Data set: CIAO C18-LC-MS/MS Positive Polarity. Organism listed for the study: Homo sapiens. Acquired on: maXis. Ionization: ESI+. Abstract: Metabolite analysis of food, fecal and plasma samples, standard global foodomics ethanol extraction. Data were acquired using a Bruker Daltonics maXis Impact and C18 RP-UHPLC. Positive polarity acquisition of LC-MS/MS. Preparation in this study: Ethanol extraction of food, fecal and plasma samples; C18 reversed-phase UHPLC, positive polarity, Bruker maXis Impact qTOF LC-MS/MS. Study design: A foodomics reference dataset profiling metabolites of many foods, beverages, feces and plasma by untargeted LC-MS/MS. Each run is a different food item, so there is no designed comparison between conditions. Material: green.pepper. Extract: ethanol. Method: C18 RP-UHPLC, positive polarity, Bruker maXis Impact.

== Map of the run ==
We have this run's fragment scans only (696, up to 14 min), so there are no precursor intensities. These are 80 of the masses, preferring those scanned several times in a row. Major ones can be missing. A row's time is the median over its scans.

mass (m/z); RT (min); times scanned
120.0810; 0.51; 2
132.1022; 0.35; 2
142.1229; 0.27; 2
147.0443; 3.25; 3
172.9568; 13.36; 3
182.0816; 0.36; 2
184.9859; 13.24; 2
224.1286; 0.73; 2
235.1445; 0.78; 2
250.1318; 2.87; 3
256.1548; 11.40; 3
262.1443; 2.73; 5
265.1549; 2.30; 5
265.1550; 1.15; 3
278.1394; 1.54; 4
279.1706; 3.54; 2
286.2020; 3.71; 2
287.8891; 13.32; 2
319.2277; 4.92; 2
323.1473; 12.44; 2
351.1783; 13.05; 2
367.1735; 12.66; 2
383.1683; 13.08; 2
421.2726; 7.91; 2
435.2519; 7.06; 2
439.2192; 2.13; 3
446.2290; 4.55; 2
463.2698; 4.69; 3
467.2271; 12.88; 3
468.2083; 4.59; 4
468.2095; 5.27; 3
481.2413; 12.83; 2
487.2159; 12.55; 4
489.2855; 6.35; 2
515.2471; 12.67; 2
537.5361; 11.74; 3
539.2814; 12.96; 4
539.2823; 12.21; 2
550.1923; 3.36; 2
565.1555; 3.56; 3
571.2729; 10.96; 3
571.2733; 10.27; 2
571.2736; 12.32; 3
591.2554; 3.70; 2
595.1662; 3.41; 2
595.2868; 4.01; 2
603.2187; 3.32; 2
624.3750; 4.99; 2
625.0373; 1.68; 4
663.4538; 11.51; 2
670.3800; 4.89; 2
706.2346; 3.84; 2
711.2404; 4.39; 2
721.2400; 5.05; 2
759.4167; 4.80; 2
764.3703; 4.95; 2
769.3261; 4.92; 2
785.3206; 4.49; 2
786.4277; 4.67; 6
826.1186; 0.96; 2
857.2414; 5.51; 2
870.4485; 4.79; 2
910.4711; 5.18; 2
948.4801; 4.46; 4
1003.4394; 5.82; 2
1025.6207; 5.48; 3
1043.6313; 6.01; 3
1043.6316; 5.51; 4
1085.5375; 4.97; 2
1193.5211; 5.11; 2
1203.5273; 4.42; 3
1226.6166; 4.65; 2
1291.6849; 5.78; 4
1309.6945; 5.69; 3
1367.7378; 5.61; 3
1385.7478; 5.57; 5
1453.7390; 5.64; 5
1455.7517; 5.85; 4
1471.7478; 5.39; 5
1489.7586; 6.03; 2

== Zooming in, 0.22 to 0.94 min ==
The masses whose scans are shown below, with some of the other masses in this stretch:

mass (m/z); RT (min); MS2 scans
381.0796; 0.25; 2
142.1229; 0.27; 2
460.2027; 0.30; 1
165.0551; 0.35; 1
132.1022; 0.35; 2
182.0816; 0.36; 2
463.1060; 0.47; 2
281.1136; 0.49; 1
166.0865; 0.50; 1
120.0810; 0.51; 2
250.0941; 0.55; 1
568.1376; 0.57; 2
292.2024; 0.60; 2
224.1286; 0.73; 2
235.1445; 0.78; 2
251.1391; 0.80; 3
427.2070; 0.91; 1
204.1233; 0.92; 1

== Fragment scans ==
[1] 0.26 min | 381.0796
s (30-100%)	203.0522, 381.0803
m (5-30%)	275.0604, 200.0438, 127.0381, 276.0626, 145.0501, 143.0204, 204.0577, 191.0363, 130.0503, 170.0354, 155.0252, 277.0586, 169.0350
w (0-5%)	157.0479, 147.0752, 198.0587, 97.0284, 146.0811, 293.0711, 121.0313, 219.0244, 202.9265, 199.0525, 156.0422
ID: Tentative composition C15H18NaO10+. This scan alone may not settle the call.
Fragment ions:
  145.0501 = C6H9O4+
  157.0479 = C5H10NaO4+
  169.0350 = C4H9O7+
  203.0522 = C6H12NaO6+
  381.0803 = precursor

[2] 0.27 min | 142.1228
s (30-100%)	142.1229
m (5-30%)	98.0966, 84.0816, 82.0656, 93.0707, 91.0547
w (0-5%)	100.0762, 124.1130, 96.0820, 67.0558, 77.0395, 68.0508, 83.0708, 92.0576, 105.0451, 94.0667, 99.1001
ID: The ion is C8H16NO+.
Fragment ions:
  77.0395 = C6H5+
  82.0656 = C5H8N+ loss of C3H8O
  84.0816 = C5H10N+ loss of C3H6O
  93.0707 = C7H9+
  96.0820 = C6H10N+ loss of C2H6O
  98.0966 = C6H12N+ loss of C2H4O
  100.0762 = C5H10NO+ loss of C3H6
  124.1130 = C8H14N+ loss of H2O
  142.1229 = precursor

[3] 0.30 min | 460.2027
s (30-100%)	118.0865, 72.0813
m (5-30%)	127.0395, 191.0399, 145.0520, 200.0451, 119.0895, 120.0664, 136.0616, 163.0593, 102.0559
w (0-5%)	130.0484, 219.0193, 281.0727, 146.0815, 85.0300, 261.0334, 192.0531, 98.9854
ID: Small ions: 127.0395 C6H7O3+, 120.0664 C4H10NO3+, 118.0865 C5H12NO2+, 102.0559 C4H8NO2+, 72.0813 C4H10N+.

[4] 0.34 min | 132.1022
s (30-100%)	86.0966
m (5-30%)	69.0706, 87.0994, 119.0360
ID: [M+H]+ of C6H13NO2; a weak lead is Leucine, CC(C)CC(N)C(=O)O or something close to it. Likely class: Carboxylic acids and derivatives.
Fragment ions:
  69.0706 = C5H9+ loss of CH5NO2
  86.0966 = C5H12N+ loss of CH2O2

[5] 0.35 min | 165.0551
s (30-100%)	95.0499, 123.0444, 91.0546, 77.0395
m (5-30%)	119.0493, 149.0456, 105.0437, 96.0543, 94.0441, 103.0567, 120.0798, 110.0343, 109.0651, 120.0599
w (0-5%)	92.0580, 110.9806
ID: The ion is C9H9O3+.
Fragment ions:
  77.0395 = C6H5+ loss of C3H4O3
  91.0546 = C7H7+ loss of C2H2O3
  95.0499 = C6H7O+ loss of C3H2O2
  109.0651 = C7H9O+ loss of C2O2
  119.0493 = C8H7O+ loss of CH2O2
  123.0444 = C7H7O2+ loss of C2H2O

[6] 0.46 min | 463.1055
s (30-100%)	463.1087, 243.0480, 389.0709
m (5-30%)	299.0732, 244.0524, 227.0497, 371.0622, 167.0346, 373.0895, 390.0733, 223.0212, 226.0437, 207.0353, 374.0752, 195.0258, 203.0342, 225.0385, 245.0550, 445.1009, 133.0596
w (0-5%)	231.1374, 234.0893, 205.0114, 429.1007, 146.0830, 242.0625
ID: Tentative composition C16H24NaO14+.
Fragment ions:
  167.0346 = C8H7O4+
  203.0342 = C11H7O4+
  205.0114 = C8H6NaO5+
  223.0212 = C8H8NaO6+
  225.0385 = C8H10NaO6+
  243.0480 = C8H12NaO7+
  299.0732 = C11H16NaO8+
  371.0622 = C15H15O11+
  463.1087 = precursor

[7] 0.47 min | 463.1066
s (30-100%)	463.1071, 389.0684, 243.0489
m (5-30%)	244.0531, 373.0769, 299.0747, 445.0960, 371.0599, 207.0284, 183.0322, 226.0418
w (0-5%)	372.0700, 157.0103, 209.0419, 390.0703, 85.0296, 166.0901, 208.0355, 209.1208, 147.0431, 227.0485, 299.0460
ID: Tentative composition C16H24NaO14+.
Fragment ions:
  157.0103 = C4H6NaO5+
  207.0284 = C10H7O5+
  209.0419 = C8H10NaO5+
  243.0489 = C8H12NaO7+
  299.0747 = C11H16NaO8+
  371.0599 = C13H16NaO11+ loss of C3H8O3
  372.0700 = C15H16O11+•
  373.0769 = C15H17O11+
  389.0684 = C13H18NaO12+ loss of C3H6O2
  445.0960 = C16H22NaO13+ loss of H2O
  463.1071 = precursor

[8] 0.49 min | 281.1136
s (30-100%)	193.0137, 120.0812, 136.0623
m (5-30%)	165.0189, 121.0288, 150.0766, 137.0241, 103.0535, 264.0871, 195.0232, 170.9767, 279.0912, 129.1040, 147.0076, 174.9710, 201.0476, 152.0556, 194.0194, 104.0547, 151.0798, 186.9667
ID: Tentative composition C13H17N2O5+.
Possible structures for C13H16N2O5 [M+H]+ (probability):
  H-phe-asp-oh, NC(Cc1ccccc1)C(=O)NC(CC(=O)O)C(=O)O, p=0.29
  Asp-Phe, NC(CC(=O)O)C(=O)NC(Cc1ccccc1)C(=O)O, p=0.07
  NCCCCNC(=O)c1cc(C(=O)O)cc(C(=O)O)c1 (in silico), p=0.07
  not listed, p=0.57
Fragment ions:
  120.0812 = C8H10N+
  121.0288 = C7H5O2+
  137.0241 = C7H5O3+
  150.0766 = C5H12NO4+
  152.0556 = C4H10NO5+
  165.0189 = C8H5O4+
  193.0137 = C9H5O5+ loss of C4H12N2
  264.0871 = C13H14NO5+ loss of NH3

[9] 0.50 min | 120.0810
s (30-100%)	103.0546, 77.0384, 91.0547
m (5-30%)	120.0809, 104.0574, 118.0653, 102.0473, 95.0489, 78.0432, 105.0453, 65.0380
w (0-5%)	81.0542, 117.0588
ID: The ion is C8H10N+. May be an in-source fragment.
Fragment ions:
  65.0380 = C5H5+ loss of C3H5N
  77.0384 = C6H5+ loss of C2H5N
  91.0547 = C7H7+ loss of CH3N
  102.0473 = C8H6+•
  103.0546 = C8H7+ loss of NH3
  120.0809 = precursor

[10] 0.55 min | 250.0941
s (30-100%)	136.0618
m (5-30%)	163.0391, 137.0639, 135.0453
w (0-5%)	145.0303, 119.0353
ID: No annotation.

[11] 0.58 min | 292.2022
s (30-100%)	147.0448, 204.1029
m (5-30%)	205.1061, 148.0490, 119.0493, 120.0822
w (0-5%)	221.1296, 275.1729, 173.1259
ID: C16H26N3O2+; most likely C16H25N3O2 as [M+H]+. No structure assigned.
Possible structures for C16H25N3O2 [M+H]+ (probability):
  p-Coumaroyl spermidine, NCCCNCCCCNC(=O)C=Cc1ccc(O)cc1, p=0.18
  NCCCCNCCCNC(=O)C=Cc1ccc(O)cc1 (in silico), p=0.16
  not listed, p=0.66
Fragment ions:
  119.0493 = C8H7O+
  147.0448 = C9H7O2+
  204.1029 = C12H14NO2+ loss of C4H12N2
  221.1296 = C12H17N2O2+ loss of C4H9N

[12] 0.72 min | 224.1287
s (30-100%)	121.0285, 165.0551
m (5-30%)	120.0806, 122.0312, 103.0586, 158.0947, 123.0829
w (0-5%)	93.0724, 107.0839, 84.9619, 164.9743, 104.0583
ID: C12H18NO3+; most likely C12H18NO3 as [M]+. No structure assigned.
Possible structures for C12H18NO3 [M]+ (probability):
  4-Hydroxybenzoylcholine, C[N+](C)(C)CCOC(=O)c1ccc(O)cc1, p=0.30
  not listed, p=0.70
Fragment ions:
  120.0806 = C8H10N+
  121.0285 = C7H5O2+
  165.0551 = C9H9O3+ loss of C3H9N

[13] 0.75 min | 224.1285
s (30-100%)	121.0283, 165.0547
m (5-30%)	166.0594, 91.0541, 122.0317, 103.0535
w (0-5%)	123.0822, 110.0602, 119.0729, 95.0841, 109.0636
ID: C12H18NO3+; most likely C12H18NO3 as [M]+. No structure assigned.
Possible structures for C12H18NO3 [M]+ (probability):
  4-Hydroxybenzoylcholine, C[N+](C)(C)CCOC(=O)c1ccc(O)cc1, p=0.30
  not listed, p=0.70
Fragment ions:
  91.0541 = C7H7+
  103.0535 = C8H7+
  121.0283 = C7H5O2+
  165.0547 = C9H9O3+ loss of C3H9N

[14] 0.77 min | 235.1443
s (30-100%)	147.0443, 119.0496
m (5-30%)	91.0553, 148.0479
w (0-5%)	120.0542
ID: Tentative: Coumaroyl putrescin (C13H18N2O2, [M+H]+), NCCCCNC(=O)C=Cc1ccc(O)cc1, or a close isomer.
Fragment ions:
  91.0553 = C7H7+
  119.0496 = C8H7O+
  147.0443 = C9H7O2+ loss of C4H12N2

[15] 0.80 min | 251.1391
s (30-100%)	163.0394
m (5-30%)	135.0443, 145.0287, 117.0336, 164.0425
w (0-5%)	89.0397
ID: Likely Caffeoyl putrescin, NCCCCNC(=O)C=Cc1ccc(O)c(O)c1 (C13H18N2O3, [M+H]+).
Possible structures for C13H18N2O3 [M+H]+ (probability):
  Caffeoyl putrescin, NCCCCNC(=O)C=Cc1ccc(O)c(O)c1, p=0.88
  not listed, p=0.12
Fragment ions:
  89.0397 = C7H5+
  117.0336 = C8H5O+
  135.0443 = C8H7O2+ from *C=Cc1ccc(O)c(O)c1
  163.0394 = C9H7O3+ caffeoyl acylium

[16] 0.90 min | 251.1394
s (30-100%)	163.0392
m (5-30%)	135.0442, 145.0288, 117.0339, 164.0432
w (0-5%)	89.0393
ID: Likely Caffeoyl putrescin, NCCCCNC(=O)C=Cc1ccc(O)c(O)c1 (C13H18N2O3, [M+H]+).
Possible structures for C13H18N2O3 [M+H]+ (probability):
  Caffeoyl putrescin, NCCCCNC(=O)C=Cc1ccc(O)c(O)c1, p=0.88
  not listed, p=0.12
Fragment ions:
  89.0393 = C7H5+
  117.0339 = C8H5O+
  135.0442 = C8H7O2+ from *C=Cc1ccc(O)c(O)c1
  163.0392 = C9H7O3+ caffeoyl acylium

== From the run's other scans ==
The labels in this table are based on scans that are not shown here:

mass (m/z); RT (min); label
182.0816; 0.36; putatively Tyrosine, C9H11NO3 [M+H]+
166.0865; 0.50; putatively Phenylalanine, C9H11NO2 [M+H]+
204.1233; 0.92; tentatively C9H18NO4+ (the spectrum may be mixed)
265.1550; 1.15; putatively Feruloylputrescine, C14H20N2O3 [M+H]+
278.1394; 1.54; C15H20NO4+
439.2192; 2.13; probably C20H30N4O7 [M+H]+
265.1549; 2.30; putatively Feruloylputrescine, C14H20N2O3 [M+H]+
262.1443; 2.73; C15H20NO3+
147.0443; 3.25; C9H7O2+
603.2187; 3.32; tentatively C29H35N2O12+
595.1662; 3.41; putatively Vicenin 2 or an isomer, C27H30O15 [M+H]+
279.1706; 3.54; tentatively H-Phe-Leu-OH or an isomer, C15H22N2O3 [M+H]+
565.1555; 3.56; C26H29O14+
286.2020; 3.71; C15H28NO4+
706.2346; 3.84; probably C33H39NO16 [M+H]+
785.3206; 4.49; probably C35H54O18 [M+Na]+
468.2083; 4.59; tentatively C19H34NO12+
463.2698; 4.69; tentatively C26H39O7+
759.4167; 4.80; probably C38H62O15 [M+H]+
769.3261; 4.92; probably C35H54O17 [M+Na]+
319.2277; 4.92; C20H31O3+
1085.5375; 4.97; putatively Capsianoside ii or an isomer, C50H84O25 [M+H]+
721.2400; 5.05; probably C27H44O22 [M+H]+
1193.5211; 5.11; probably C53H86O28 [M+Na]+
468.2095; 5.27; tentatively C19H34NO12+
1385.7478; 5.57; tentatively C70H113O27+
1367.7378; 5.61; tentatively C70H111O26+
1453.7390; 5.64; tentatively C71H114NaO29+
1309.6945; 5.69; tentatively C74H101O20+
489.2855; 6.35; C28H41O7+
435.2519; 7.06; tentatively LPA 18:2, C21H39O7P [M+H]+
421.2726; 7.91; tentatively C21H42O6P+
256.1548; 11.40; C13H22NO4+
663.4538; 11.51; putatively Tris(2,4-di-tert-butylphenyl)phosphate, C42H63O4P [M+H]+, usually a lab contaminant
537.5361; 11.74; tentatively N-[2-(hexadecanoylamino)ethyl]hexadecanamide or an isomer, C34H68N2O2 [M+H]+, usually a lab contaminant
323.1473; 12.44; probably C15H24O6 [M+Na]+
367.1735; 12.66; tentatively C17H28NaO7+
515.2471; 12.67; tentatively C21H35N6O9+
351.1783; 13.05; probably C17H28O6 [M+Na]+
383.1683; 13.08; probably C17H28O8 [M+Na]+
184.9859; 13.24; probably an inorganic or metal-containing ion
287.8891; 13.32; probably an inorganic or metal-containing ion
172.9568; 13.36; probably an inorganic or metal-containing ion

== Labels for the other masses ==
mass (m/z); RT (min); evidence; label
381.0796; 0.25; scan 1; tentatively C15H18NaO10+
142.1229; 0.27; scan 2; C8H16NO+
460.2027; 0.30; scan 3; no label
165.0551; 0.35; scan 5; C9H9O3+
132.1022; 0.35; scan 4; tentatively Leucine or an isomer, C6H13NO2 [M+H]+
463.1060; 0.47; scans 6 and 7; tentatively C16H24NaO14+
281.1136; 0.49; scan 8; tentatively C13H17N2O5+
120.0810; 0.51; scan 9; C8H10N+
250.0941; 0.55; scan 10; no label
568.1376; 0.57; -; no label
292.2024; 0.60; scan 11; probably C16H25N3O2 [M+H]+
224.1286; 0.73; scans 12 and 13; probably C12H18NO3 [M]+
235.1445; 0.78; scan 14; tentatively Coumaroyl putrescin or an isomer, C13H18N2O2 [M+H]+
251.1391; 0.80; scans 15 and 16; likely Caffeoyl putrescin, C13H18N2O3 [M+H]+
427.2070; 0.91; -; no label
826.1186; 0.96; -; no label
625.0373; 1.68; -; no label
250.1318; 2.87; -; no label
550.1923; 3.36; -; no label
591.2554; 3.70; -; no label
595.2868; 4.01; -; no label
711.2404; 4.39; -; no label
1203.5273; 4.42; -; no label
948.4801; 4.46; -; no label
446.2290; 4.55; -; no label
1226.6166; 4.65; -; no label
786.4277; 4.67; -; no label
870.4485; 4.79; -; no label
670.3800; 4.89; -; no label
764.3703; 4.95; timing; probably [M+NH4]+ of the molecule that gives 769.3261 (C35H54O17)
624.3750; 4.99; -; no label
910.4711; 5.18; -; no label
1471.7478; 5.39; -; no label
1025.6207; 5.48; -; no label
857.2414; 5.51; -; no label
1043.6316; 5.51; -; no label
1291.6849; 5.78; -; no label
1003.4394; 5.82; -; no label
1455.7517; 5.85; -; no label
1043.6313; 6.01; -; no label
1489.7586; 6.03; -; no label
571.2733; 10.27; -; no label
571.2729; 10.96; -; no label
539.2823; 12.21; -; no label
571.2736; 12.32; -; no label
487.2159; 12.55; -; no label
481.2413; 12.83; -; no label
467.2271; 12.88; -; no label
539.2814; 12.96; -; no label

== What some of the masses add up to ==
- At 4.92 min, 2 masses probably come from one molecule, C35H54O17: 769.3261 [M+Na]+ and 764.3703 [M+NH4]+.